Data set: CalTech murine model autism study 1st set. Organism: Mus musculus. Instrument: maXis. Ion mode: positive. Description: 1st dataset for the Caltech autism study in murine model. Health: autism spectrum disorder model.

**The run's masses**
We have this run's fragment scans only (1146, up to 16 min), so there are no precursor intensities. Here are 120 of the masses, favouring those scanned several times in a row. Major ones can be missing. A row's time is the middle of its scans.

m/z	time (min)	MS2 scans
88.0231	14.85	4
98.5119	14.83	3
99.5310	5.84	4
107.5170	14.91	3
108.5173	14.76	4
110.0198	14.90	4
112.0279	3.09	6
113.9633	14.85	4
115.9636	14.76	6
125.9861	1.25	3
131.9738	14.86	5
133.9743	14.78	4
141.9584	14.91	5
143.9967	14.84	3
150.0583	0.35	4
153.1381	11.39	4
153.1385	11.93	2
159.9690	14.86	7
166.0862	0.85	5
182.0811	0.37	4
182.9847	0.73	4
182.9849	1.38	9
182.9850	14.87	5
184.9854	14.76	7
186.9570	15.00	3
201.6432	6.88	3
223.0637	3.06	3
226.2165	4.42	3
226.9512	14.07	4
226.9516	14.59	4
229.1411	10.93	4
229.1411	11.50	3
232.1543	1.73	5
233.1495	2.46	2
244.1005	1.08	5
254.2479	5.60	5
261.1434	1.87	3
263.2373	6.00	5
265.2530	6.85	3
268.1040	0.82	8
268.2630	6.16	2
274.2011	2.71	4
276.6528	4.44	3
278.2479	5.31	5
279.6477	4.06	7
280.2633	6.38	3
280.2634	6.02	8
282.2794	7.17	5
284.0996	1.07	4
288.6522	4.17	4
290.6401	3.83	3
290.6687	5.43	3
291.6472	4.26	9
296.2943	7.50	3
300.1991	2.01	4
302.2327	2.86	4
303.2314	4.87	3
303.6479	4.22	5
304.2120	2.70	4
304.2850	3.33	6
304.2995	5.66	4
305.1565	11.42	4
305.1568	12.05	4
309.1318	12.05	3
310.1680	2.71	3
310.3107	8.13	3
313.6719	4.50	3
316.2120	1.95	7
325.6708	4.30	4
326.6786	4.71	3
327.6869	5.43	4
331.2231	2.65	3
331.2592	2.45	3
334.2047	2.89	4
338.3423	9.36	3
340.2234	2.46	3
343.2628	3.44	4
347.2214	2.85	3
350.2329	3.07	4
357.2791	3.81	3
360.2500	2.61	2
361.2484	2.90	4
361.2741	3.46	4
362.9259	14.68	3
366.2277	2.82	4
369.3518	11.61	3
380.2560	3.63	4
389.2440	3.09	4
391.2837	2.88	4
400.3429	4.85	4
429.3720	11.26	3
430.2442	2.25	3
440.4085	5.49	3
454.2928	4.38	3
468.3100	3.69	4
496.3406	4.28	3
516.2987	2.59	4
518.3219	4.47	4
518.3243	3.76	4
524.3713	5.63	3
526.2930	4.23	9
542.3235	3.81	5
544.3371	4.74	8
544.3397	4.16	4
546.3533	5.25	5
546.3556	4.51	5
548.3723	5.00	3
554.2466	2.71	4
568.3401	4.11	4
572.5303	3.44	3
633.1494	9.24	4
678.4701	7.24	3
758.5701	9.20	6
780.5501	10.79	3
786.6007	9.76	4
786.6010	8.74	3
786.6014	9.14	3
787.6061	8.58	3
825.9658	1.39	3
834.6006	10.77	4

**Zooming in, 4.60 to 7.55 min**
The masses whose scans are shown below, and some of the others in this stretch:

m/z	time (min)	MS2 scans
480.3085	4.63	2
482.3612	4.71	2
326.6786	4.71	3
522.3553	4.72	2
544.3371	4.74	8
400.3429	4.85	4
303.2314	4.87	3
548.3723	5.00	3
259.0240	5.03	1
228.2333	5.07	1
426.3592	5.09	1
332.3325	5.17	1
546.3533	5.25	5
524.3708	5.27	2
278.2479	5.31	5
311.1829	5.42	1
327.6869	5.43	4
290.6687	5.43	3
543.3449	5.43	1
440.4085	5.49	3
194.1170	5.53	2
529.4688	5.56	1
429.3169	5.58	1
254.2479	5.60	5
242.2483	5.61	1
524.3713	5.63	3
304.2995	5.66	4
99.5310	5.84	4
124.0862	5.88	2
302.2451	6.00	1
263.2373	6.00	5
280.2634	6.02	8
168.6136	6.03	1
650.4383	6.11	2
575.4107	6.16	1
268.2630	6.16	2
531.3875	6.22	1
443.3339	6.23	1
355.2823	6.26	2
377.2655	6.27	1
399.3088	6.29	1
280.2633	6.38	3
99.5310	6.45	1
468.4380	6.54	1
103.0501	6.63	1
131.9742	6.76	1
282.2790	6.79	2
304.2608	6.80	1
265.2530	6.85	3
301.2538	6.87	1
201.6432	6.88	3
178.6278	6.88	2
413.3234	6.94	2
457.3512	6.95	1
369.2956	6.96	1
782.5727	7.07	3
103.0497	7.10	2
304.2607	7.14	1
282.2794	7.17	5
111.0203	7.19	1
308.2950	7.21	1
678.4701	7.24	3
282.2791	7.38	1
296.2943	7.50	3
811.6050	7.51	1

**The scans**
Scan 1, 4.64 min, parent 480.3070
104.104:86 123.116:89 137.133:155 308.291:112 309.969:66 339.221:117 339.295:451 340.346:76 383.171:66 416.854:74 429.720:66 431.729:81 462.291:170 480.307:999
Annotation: The ion is C23H47NO7P+. A better scan would help confirm this.

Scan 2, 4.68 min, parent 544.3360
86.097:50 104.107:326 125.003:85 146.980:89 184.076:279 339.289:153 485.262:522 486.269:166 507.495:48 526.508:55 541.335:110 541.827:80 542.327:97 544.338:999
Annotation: Mass differences fit C3H9N to 485.262. Fragments: 485.262 C23H43NaO7P+, 184.076 C12H10NO+, 104.107 C5H14NO+. C26H52NNaO7P+; most likely C26H52NO7P as [M+Na]+. No structure assigned. (p = 0.94) Likely class: Glycerophospholipids.

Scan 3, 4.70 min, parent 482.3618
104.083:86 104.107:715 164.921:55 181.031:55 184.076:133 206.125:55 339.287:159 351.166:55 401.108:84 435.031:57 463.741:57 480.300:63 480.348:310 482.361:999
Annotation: Small ions: 104.107 C5H14NO+. Tentative formulas, best first: C31H48NO3+ 0.52. If right, neutral C31H47NO3, [M+H]+.

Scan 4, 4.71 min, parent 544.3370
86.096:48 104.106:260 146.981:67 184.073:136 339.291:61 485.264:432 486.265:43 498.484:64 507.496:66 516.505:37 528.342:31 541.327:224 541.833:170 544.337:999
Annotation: Mass differences fit C3H9N to 485.264. Assigned ions: 485.264 C23H43NaO7P+, 146.981 C2H5NaO4P+, 104.106 C5H14NO+, 86.096 C5H12N+. C26H52NNaO7P+; most likely C26H52NO7P as [M+Na]+. No structure assigned. (p = 0.82) Likely class: Glycerophospholipids.

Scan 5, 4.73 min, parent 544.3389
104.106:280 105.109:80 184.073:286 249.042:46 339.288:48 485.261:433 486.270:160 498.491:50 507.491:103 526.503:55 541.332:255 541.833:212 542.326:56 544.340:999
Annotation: Likely the lipid LPC 18:1 (C26H52NO7P, [M+Na]+). (p = 0.75)

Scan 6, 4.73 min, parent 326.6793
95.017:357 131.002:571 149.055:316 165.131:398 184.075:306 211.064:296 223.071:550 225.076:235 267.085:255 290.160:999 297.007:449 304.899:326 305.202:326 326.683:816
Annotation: Not annotated.

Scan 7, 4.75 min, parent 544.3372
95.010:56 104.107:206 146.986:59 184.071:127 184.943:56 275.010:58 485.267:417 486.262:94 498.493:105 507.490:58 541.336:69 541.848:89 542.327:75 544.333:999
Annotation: The ion is C26H52NNaO7P+.

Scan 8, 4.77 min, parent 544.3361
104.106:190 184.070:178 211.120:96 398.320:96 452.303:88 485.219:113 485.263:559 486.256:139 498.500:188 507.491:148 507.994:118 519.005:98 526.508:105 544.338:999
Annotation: Mass differences fit C3H9N to 485.263. Tentatively the lipid LPC 18:1 (C26H52NO7P, [M+Na]+).

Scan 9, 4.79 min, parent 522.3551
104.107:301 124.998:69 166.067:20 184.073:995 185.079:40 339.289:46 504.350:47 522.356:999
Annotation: Elutes with scan 5, and the two masses fit one molecule, C26H52NO7P, as [M+Na]+ there and [M+H]+ here. Peaks explained: 339.289 C21H39O3+, 184.073 C5H15NO4P+, 104.107 C5H14NO+. Fragments are those of a lysophosphatidylcholine. Mass fits LPC 18:1, C26H52NO7P, as [M+H]+.

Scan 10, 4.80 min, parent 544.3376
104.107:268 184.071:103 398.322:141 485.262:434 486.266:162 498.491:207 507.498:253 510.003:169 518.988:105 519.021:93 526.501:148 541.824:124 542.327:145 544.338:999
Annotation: Mass differences fit C3H9N to 485.262. Ion formula probably C26H52NNaO7P+. A better scan would help confirm this.

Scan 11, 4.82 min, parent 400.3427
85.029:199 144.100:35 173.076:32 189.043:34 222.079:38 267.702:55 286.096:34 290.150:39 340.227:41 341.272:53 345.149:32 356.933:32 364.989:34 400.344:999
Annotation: The ion is C23H46NO4+.

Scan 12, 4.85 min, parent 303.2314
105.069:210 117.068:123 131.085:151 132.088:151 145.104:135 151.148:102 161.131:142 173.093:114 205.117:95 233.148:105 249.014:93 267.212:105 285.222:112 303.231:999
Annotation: Mass differences fit H2O to 285.222. The ion is C20H31O2+.

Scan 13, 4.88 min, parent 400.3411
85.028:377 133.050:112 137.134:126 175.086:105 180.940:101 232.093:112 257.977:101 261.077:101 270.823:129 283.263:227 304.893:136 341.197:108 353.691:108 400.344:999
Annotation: Assigned product ions: 283.263 C18H35O2+, 133.050 C5H9O4+, 85.028 C4H5O2+. Ion formula probably C23H46NO4+.

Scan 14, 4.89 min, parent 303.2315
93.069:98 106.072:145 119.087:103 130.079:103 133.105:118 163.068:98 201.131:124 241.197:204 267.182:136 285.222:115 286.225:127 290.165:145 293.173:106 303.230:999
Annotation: Assigned product ions: 285.222 C20H29O+, 93.069 C7H9+. The ion is C20H31O2+.

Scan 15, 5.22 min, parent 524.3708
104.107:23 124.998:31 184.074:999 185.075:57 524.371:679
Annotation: [M+H]+ of LPC 18:0, C26H54NO7P (rule-based lipid annotation). The spectrum gives chain length, not branching or attachment site.

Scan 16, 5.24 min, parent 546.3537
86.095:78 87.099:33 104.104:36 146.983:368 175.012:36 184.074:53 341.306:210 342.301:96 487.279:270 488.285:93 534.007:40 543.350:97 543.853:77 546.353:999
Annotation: Elutes with scan 15, and together they fit one molecule, C26H54NO7P, as [M+H]+ there and [M+Na]+ here. Mass differences fit C3H9N to 487.279. Likely the lipid LPC 18:0 (C26H54NO7P, [M+Na]+). (p = 0.76)

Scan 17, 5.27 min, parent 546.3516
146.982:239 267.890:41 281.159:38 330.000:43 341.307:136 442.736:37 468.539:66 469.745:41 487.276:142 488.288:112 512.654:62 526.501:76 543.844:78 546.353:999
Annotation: Appears at about the same time as scan 15, and the two masses fit one molecule, C26H54NO7P, as [M+H]+ there and [M+Na]+ here. Mass differences fit C3H9N to 487.276. Fragment formulas: 487.276 C23H45NaO7P+, 146.982 C2H5NaO4P+. Tentatively the lipid LPC 18:0 or its isomer PC O-18:0 (C26H54NO7P, [M+Na]+).

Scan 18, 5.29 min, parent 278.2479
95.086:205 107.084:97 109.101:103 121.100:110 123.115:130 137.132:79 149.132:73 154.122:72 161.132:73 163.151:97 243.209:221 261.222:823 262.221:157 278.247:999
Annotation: Mass differences fit NH3 to 261.222, H2O + NH3 to 243.209. Ion formula probably C18H32NO+. (p = 0.75)

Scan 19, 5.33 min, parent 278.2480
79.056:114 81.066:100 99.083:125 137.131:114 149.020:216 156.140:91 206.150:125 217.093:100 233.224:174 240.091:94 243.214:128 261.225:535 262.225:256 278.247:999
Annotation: Fragments: 233.224 C17H29+, 137.131 C10H17+. Ion formula probably C18H32NO+.

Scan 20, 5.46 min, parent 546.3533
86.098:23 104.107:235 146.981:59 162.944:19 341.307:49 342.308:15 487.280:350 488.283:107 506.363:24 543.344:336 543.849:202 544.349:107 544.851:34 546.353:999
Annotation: This mass peaks at the same time as that of scan 15, and the two masses fit one molecule, C26H54NO7P, as [M+H]+ there and [M+Na]+ here. Mass differences fit C3H9N to 487.280. Likely the lipid LPC 18:0 (C26H54NO7P, [M+Na]+).

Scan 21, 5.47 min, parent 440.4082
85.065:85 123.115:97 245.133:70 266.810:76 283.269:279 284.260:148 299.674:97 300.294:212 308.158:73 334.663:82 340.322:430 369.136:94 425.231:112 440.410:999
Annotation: Fragment formulas: 340.322 C21H42NO2+, 284.260 C17H34NO2+. Ion formula probably C27H54NO3+.

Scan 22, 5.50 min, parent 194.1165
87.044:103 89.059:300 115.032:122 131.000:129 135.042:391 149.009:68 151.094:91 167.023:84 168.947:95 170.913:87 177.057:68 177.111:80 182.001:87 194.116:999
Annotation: Mass differences fit C3H9N to 135.042. Ion formula probably C11H16NO2+. A better scan would help confirm this.

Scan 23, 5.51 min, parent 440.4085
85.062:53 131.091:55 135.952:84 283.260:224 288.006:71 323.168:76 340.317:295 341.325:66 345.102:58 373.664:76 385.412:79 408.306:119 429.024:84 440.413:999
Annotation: Ion formula probably C27H54NO3+.

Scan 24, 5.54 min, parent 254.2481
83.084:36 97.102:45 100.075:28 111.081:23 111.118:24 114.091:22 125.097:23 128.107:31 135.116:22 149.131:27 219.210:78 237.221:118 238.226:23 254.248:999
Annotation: Mass differences fit NH3 to 237.221, H2O + NH3 to 219.210. Fragment formulas: 237.221 C16H29O+, 219.210 C16H27+, 128.107 C7H14NO+, 111.118 C8H15+, 100.075 C5H10NO+, 97.102 C7H13+. C16H32NO+; most likely C16H31NO as [M+H]+. No structure assigned. (p = 0.89) Likely class: Fatty Acyls.

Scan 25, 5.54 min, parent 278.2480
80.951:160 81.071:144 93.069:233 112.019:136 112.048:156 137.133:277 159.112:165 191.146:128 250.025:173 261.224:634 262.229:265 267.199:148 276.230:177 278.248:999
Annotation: Assigned product ions: 137.133 C10H17+, 93.069 C7H9+, 81.071 C6H9+. C18H32NO+; most likely C18H31NO as [M+H]+. No structure assigned.

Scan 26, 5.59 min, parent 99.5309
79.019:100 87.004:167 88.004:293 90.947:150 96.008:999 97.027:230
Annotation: No annotation.

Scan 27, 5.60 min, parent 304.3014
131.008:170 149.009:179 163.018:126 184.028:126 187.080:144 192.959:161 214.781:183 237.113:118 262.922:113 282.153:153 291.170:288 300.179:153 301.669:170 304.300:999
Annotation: Ion formula probably C21H38N+. A better scan would help confirm this. Much of the strong signal is not assigned to this ion.

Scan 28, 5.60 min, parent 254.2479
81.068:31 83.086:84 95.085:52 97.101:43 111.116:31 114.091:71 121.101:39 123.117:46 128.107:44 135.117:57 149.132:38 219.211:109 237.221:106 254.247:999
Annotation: Mass differences fit NH3 to 237.221, H2O + NH3 to 219.211. Tentatively the lipid FA 16:1 amide (C16H31NO, [M+H]+). (p = 0.67)

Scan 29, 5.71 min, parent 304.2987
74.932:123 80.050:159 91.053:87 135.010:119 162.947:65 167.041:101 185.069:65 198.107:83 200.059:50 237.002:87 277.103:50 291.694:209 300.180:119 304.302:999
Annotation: Ion formula probably C21H38N+. A better scan would help confirm this.

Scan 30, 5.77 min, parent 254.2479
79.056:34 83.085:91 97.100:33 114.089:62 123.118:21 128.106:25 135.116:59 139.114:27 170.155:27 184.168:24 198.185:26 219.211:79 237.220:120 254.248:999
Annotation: Mass differences fit NH3 to 237.220, H2O + NH3 to 219.211, C4H8 to 198.185. Assigned product ions: 237.220 C16H29O+, 219.211 C16H27+, 198.185 C12H24NO+, 135.116 C10H15+, 97.100 C7H13+, 83.085 C6H11+. Likely the lipid FA 16:1 amide (C16H31NO, [M+H]+).

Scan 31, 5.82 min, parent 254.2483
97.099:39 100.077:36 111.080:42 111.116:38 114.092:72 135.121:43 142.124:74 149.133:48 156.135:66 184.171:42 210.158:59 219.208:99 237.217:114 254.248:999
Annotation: Ion formula probably C16H32NO+.

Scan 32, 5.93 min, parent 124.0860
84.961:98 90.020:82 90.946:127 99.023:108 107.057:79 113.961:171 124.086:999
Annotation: Ion formula probably C6H10N3+. A better scan would help confirm this.

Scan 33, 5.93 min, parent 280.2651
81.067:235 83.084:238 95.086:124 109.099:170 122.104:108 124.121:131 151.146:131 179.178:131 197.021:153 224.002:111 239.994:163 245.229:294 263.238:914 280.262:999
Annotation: Mass differences fit NH3 to 263.238, H2O + NH3 to 245.229. The ion is C18H34NO+. A better scan would help confirm this.

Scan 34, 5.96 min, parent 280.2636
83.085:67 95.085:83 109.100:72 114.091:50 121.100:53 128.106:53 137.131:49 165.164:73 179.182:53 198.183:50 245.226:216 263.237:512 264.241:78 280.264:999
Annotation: Mass differences fit NH3 to 263.237, H2O + NH3 to 245.226. Tentatively the lipid FA 18:2 amide (C18H33NO, [M+H]+). (p = 0.67)

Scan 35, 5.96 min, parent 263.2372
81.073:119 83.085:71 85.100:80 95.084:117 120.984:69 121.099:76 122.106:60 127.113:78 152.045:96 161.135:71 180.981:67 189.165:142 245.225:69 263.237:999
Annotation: Elutes with scan 34, and the two masses fit one molecule, C18H33NO, as [M+H]+ there and [M+H-NH3]+ here. The ion is then C18H31O+.

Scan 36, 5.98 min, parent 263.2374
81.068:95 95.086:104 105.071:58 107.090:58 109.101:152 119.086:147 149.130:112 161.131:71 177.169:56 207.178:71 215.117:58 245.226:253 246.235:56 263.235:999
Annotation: Elutes with scan 34, and together they fit one molecule, C18H33NO, as [M+H]+ there and [M+H-NH3]+ here. That would make the ion C18H31O+.

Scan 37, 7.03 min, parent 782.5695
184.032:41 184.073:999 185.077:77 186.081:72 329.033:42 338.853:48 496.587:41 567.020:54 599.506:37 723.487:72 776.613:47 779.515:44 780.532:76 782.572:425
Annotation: Likely the lipid PC 36:4 (C44H80NO8P, [M+H]+). (p = 0.75)

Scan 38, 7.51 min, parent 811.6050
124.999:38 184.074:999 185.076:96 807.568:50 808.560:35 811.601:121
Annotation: Likely the lipid PC 38:4 (C46H84NO8P, [M+H]+). The selected precursor is its M+1 isotope peak. (p = 0.87)

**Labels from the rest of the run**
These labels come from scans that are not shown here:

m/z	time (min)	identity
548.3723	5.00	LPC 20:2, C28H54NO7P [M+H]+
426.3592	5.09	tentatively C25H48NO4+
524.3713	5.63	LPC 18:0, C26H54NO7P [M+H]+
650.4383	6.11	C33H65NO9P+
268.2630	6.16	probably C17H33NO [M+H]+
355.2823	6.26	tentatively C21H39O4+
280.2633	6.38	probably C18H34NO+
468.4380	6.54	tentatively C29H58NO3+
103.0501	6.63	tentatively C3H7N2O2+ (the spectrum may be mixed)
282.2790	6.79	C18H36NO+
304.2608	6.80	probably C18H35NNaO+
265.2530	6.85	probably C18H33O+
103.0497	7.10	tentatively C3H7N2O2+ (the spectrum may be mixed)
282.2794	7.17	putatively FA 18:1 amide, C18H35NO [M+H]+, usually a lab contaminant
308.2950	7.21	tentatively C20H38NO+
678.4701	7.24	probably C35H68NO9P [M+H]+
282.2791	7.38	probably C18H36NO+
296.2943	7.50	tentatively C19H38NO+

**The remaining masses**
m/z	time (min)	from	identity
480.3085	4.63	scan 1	probably C23H47NO7P+
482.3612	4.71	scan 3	unknown
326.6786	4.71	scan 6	unknown
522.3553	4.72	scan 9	LPC 18:1, C26H52NO7P [M+H]+
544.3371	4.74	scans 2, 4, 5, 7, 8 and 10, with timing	probably [M+Na]+ of the molecule that gives 522.3553 (LPC 18:1)
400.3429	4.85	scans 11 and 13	probably C23H46NO4+
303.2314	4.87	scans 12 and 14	probably C20H31O2+
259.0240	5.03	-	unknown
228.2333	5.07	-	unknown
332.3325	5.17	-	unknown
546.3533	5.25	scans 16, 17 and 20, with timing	probably [M+Na]+ of the molecule that gives 524.3708 (LPC 18:0)
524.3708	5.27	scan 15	LPC 18:0, C26H54NO7P [M+H]+
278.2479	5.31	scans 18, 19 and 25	probably C18H31NO [M+H]+
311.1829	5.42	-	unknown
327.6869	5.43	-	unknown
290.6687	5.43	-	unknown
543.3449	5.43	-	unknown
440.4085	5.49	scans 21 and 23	tentatively C27H54NO3+
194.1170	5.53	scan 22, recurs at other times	tentatively C11H16NO2+ (perhaps background, or a peak's tail)
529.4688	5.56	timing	probably [2M+Na]+ of the molecule that gives 254.2479 (likely FA 16:1 amide)
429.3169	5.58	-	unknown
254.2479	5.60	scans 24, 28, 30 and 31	likely FA 16:1 amide, C16H31NO [M+H]+
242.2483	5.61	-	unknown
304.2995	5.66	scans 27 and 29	tentatively C21H38N+ (the spectrum may be mixed)
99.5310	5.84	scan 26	unknown
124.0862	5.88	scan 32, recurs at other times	tentatively C6H10N3+ (perhaps background, or a peak's tail)
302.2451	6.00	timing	probably [M+Na]+ of the molecule that gives 280.2634 (tentatively FA 18:2 amide)
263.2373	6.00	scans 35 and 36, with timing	probably [M+H-NH3]+ of the molecule that gives 280.2634 (tentatively FA 18:2 amide)
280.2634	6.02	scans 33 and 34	tentatively FA 18:2 amide, C18H33NO [M+H]+
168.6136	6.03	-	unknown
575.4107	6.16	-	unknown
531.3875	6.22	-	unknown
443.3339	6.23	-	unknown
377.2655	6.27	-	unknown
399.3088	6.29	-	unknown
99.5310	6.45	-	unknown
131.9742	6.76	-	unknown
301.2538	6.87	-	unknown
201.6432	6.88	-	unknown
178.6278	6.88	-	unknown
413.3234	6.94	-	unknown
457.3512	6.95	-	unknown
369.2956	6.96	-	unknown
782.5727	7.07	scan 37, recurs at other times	likely PC 36:4, C44H80NO8P [M+H]+ (perhaps background, or a peak's tail)
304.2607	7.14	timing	probably [M+Na]+ of the molecule that gives 282.2794 (putatively FA 18:1 amide), usually a lab contaminant
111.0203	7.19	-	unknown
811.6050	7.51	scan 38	perhaps an isotope peak of C46H85NO8P+

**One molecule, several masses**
- At 4.72 min, 2 masses probably come from one molecule, LPC 18:1 (C26H52NO7P): 522.3553 [M+H]+ and 544.3371 [M+Na]+.
- At 5.27 min, 2 masses probably come from one molecule, LPC 18:0 (C26H54NO7P): 524.3708 [M+H]+ and 546.3533 [M+Na]+.
- At 5.60 min, 2 masses probably come from one molecule, likely FA 16:1 amide (C16H31NO): 254.2479 [M+H]+ and 529.4688 [2M+Na]+.
- At 6.02 min, 3 masses probably come from one molecule, tentatively FA 18:2 amide (C18H33NO): 280.2634 [M+H]+, 302.2451 [M+Na]+ and 263.2373 [M+H-NH3]+.
- At 7.17 min, 2 masses probably come from one molecule, putatively FA 18:1 amide (C18H35NO), usually a lab contaminant: 282.2794 [M+H]+ and 304.2607 [M+Na]+.